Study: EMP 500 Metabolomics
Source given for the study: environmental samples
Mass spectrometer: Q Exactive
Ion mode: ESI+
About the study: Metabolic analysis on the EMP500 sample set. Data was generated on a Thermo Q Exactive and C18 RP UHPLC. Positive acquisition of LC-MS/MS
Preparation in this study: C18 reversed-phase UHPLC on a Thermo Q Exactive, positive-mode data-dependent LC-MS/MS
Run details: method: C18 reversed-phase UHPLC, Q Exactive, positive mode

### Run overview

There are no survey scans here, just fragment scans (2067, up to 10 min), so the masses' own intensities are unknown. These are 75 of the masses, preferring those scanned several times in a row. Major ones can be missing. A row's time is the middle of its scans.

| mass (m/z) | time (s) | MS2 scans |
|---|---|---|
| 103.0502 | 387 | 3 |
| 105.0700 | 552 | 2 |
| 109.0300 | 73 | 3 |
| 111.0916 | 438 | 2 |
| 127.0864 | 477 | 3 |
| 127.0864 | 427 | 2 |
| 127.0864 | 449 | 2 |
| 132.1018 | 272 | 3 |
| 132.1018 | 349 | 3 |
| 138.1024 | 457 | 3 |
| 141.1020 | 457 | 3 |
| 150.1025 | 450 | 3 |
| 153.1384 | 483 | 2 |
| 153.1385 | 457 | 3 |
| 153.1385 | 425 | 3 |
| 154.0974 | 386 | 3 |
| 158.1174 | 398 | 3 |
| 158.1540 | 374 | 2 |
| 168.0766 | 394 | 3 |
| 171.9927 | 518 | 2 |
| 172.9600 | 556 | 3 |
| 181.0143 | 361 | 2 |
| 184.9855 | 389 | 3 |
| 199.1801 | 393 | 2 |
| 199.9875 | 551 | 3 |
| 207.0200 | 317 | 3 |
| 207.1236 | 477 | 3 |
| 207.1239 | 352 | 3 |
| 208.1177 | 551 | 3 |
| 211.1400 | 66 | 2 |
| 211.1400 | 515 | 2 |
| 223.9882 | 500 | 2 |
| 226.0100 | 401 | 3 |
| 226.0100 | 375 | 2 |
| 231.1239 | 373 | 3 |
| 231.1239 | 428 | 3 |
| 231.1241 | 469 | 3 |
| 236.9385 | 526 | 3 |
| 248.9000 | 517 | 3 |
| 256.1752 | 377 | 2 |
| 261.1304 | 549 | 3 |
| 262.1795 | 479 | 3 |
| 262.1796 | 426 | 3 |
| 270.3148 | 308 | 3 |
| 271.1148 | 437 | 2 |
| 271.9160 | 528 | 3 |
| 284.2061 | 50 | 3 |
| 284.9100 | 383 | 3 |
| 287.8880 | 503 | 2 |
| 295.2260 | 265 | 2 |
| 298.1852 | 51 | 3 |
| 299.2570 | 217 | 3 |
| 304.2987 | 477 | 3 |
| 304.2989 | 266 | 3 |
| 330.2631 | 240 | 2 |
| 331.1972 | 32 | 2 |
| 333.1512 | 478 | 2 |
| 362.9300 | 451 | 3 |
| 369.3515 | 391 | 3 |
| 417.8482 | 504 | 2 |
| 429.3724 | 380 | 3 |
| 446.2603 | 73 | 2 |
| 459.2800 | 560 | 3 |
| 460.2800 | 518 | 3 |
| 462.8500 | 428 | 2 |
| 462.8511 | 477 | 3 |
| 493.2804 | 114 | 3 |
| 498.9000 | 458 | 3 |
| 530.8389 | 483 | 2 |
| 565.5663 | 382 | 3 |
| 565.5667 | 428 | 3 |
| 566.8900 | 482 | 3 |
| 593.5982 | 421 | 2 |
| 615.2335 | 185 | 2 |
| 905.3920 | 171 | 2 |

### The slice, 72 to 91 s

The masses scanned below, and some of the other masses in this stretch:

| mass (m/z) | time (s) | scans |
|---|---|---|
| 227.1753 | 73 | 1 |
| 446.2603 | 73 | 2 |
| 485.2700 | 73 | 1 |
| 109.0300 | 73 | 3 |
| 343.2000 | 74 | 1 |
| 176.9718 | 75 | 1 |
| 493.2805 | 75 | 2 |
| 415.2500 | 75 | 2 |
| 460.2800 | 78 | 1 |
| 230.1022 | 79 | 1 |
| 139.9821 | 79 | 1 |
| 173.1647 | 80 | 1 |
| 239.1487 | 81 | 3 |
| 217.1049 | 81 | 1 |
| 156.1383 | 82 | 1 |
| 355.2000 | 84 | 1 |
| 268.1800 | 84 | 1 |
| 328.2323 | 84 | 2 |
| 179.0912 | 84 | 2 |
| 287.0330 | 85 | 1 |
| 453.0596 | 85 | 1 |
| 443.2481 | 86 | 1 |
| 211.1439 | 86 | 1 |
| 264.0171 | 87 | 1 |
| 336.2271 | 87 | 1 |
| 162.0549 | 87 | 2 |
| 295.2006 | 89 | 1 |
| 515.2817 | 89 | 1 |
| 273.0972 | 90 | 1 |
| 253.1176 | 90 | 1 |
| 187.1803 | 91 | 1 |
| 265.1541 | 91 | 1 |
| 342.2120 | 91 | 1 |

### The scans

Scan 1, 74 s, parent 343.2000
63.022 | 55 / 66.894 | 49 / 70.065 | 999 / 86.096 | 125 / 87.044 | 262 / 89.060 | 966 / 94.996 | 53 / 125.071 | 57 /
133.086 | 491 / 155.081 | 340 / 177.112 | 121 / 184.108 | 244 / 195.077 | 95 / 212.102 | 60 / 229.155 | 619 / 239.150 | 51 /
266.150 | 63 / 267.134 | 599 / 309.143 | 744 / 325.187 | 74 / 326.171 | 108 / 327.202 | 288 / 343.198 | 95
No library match. No formula scored well. Low-mass fragments fit 133.086 C6H13O3+, 89.060 C4H9O2+, 87.044 C4H7O2+, 86.096 C5H12N+, 70.065 C4H8N+.

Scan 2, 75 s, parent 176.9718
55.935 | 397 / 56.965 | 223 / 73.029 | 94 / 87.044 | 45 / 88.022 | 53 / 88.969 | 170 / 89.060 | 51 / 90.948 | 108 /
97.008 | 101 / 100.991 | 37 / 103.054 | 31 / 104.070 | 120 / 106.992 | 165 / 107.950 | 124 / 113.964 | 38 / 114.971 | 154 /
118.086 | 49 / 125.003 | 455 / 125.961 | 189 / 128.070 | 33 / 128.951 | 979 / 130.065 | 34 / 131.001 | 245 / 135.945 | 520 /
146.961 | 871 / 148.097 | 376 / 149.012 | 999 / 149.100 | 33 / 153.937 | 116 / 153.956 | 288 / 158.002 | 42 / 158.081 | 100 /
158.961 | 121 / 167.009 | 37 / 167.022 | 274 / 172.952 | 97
Likely inorganic or metal-containing ion.

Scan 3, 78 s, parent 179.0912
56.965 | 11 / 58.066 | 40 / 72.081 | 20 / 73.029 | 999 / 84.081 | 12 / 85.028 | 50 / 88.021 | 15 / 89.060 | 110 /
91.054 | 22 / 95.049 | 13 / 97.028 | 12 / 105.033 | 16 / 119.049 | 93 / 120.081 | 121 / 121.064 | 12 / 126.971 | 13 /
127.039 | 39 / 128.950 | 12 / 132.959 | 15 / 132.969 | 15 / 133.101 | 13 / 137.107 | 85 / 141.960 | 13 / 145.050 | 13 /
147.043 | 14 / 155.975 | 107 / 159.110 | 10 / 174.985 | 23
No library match. Candidate ion formulas, none certain: C7H15O5+ 0.54. The first would be C7H14O5 as [M+H]+. Low-mass fragments fit 89.060 C4H9O2+, 73.029 C3H5O2+.

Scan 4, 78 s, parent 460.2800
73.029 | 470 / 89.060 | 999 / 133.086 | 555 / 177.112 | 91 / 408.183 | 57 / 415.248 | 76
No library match. Candidate ion formulas, none certain: C25H38N3O5+ 0.46; C23H43NO6P+ 0.16. Low-mass fragments fit 133.086 C6H13O3+, 89.060 C4H9O2+, 73.029 C3H5O2+.

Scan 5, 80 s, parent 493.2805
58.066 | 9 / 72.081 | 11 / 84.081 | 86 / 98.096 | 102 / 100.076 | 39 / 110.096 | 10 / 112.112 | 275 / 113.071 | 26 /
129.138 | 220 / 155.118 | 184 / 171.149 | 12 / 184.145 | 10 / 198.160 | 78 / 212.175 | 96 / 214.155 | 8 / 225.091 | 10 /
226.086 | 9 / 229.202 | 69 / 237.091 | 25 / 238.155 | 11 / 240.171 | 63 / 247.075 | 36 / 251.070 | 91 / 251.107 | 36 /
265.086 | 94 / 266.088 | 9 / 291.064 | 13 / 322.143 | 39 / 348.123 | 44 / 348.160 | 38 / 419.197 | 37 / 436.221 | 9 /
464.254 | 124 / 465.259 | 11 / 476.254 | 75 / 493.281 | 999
Peaks explained: 129.138 C7H17N2+, 112.112 C7H14N+. Tentatively O=C1C2c3cc(ccc3OC2c2ccc(O)cc2)C2CC(O)=NCCCN1CCCCNCCCN2 or a related isomer (C28H36N4O4, [M+H]+).
Possible structures for C28H36N4O4 [M+H]+ (probability): O=C1C2c3cc(ccc3OC2c2ccc(O)cc2)C2CC(O)=NCCCN1CCCCNCCCN2 (0.42) | O=C1CC2NCCCNCCCCN(CCCN1)C(=O)C1c3c(cccc32)OC1c1ccc(O)cc1 (0.13) | O=C1CC2NCCCNCCCCN(CCCN1)C(=O)C=Cc1ccc(O)c(c1)Oc1ccc2cc1 (0.06) | none of these (0.39)

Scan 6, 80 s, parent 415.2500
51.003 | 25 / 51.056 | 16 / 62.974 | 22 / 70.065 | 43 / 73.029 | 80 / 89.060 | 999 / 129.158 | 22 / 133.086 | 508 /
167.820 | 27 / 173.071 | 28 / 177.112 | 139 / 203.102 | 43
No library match. No formula scored well. Low-mass fragments fit 133.086 C6H13O3+, 89.060 C4H9O2+, 73.029 C3H5O2+.

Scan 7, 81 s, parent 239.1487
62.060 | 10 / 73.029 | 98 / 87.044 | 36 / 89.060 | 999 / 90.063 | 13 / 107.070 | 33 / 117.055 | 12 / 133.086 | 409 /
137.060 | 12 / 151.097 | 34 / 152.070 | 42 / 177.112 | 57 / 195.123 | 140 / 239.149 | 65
Likely pentaethylene glycol, OCCOCCOCCOCCOCCO (C10H22O6, [M+H]+).
Possible structures for C10H22O6 [M+H]+ (probability): pentaethylene glycol, OCCOCCOCCOCCOCCO (0.88) | none of these (0.12)

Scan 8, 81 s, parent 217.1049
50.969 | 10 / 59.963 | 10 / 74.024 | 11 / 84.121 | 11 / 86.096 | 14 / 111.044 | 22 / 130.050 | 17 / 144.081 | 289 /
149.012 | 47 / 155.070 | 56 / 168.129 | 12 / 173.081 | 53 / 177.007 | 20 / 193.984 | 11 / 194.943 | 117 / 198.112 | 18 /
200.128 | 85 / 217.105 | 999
Ion formula probably C9H14N4NaO+. This scan alone may not settle the call.

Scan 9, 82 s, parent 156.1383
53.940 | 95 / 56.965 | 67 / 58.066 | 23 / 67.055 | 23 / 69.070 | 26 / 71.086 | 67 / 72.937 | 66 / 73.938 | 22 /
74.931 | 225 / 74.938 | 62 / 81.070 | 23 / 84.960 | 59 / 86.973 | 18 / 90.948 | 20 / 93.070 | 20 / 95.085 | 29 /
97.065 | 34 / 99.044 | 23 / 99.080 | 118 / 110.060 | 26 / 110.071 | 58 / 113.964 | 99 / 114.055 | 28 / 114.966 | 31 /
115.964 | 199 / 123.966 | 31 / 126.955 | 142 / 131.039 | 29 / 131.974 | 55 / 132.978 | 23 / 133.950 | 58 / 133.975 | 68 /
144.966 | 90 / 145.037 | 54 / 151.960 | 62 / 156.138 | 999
Ion formula probably C9H18NO+.

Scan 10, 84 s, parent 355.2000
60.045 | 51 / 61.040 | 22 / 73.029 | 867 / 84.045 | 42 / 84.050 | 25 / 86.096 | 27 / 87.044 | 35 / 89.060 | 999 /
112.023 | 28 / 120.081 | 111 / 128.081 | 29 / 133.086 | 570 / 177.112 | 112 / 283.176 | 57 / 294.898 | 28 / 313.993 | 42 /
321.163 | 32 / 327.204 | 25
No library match. No formula scored well. Low-mass fragments fit 120.081 C8H10N+, 89.060 C4H9O2+, 73.029 C3H5O2+, 60.045 C2H6NO+.

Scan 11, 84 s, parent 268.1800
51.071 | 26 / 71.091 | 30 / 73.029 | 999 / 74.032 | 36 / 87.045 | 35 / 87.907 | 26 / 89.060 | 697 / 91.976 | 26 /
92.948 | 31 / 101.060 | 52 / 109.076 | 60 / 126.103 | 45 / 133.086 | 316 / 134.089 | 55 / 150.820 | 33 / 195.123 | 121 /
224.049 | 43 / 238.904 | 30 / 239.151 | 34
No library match. No formula scored well. Low-mass fragments fit 109.076 C6H9N2+, 89.060 C4H9O2+.

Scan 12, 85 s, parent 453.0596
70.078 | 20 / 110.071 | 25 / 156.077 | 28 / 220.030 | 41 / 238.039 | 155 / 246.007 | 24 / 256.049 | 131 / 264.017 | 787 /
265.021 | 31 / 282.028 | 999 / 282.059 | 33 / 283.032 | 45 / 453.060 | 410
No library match. Candidate ion formulas, none certain: C18H17N2O10S+ 0.22.

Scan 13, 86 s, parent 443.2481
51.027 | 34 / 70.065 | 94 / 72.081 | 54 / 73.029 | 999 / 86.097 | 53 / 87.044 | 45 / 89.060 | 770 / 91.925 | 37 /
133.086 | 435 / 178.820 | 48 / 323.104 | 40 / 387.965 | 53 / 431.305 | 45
Ion C19H39O11+, likely [M+H]+ of C19H38O11; structure open.
Possible structures for C19H38O11 [M+H]+ (probability): O=COCCOCCOCCOCCOCCOCCOCCOCCOCCO (in silico) (0.17) | O=C(O)CCOCCOCCOCCOCCOCCOCCOCCOCCO (0.05) | none of these (0.78)

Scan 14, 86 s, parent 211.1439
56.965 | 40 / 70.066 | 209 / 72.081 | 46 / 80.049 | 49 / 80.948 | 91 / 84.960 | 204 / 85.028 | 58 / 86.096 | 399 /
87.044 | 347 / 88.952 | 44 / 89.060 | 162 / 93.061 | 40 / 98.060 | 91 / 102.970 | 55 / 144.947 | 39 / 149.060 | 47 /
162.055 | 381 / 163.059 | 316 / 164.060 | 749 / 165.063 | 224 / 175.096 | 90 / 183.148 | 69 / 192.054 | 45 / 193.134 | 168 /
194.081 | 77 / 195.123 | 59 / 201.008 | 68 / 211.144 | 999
Ion C11H19N2O2+, likely [M+H]+ of C11H18N2O2; structure open.

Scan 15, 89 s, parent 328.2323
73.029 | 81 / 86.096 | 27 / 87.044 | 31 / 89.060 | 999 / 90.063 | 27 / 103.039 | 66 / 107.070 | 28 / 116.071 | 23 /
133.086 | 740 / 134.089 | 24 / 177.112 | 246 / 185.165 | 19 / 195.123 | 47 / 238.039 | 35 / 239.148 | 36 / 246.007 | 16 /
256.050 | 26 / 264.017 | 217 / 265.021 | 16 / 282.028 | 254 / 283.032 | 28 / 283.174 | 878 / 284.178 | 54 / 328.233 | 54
[M+NH4]+ of C14H30O7; best candidate, uncertain: CCOCCOCCOCCOCCOCCOCCO.
Possible structures for C14H30O7 [M+NH4]+ (probability): CCOCCOCCOCCOCCOCCOCCO (0.61) | none of these (0.39)

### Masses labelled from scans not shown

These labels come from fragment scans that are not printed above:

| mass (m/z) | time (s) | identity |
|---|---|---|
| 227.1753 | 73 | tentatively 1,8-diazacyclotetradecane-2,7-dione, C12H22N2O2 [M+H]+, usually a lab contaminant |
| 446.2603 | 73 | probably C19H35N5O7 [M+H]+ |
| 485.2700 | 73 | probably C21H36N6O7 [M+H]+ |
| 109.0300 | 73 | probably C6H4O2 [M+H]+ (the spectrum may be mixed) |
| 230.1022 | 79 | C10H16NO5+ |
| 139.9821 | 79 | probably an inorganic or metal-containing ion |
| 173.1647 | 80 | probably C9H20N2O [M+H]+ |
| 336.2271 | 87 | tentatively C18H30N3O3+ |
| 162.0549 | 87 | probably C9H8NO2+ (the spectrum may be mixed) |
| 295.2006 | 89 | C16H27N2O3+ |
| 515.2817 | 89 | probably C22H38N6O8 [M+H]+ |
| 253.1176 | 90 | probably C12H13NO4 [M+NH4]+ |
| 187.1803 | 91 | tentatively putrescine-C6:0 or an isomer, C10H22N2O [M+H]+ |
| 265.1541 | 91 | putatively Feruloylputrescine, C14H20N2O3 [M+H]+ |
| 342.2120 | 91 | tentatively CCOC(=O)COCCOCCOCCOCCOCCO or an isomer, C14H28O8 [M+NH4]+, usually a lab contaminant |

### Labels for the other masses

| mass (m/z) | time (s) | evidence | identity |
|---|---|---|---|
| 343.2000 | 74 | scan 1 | no label |
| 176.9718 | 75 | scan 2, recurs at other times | probably an inorganic or metal-containing ion (perhaps background, or a peak's tail) |
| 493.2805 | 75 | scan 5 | tentatively O=C1C2c3cc(ccc3OC2c2ccc(O)cc2)C2CC(O)=NCCCN1CCCCNCCCN2 or an isomer, C28H36N4O4 [M+H]+ |
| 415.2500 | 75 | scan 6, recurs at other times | no label (perhaps background, or a peak's tail) |
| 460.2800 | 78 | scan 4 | no label |
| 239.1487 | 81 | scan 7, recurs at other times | likely pentaethylene glycol, C10H22O6 [M+H]+, usually a lab contaminant (perhaps background, or a peak's tail) |
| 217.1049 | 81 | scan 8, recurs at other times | tentatively C9H14N4NaO+ (perhaps background, or a peak's tail) |
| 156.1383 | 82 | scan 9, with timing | probably [M+H-NH3]+ of the molecule that gives 173.1647 (C9H20N2O) |
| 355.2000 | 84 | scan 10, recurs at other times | no label (perhaps background, or a peak's tail) |
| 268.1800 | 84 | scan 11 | no label |
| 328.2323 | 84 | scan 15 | tentatively CCOCCOCCOCCOCCOCCOCCO, C14H30O7 [M+NH4]+, usually a lab contaminant |
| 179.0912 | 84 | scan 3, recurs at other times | no label (perhaps background, or a peak's tail) |
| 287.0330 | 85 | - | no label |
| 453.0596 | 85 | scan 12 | no label |
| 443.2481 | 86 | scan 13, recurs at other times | probably C19H38O11 [M+H]+ (perhaps background, or a peak's tail) |
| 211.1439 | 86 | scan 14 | probably C11H18N2O2 [M+H]+ |
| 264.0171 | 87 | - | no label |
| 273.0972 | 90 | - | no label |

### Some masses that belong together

- At 80 s, 2 masses probably come from one molecule, C9H20N2O: 173.1647 [M+H]+ and 156.1383 [M+H-NH3]+.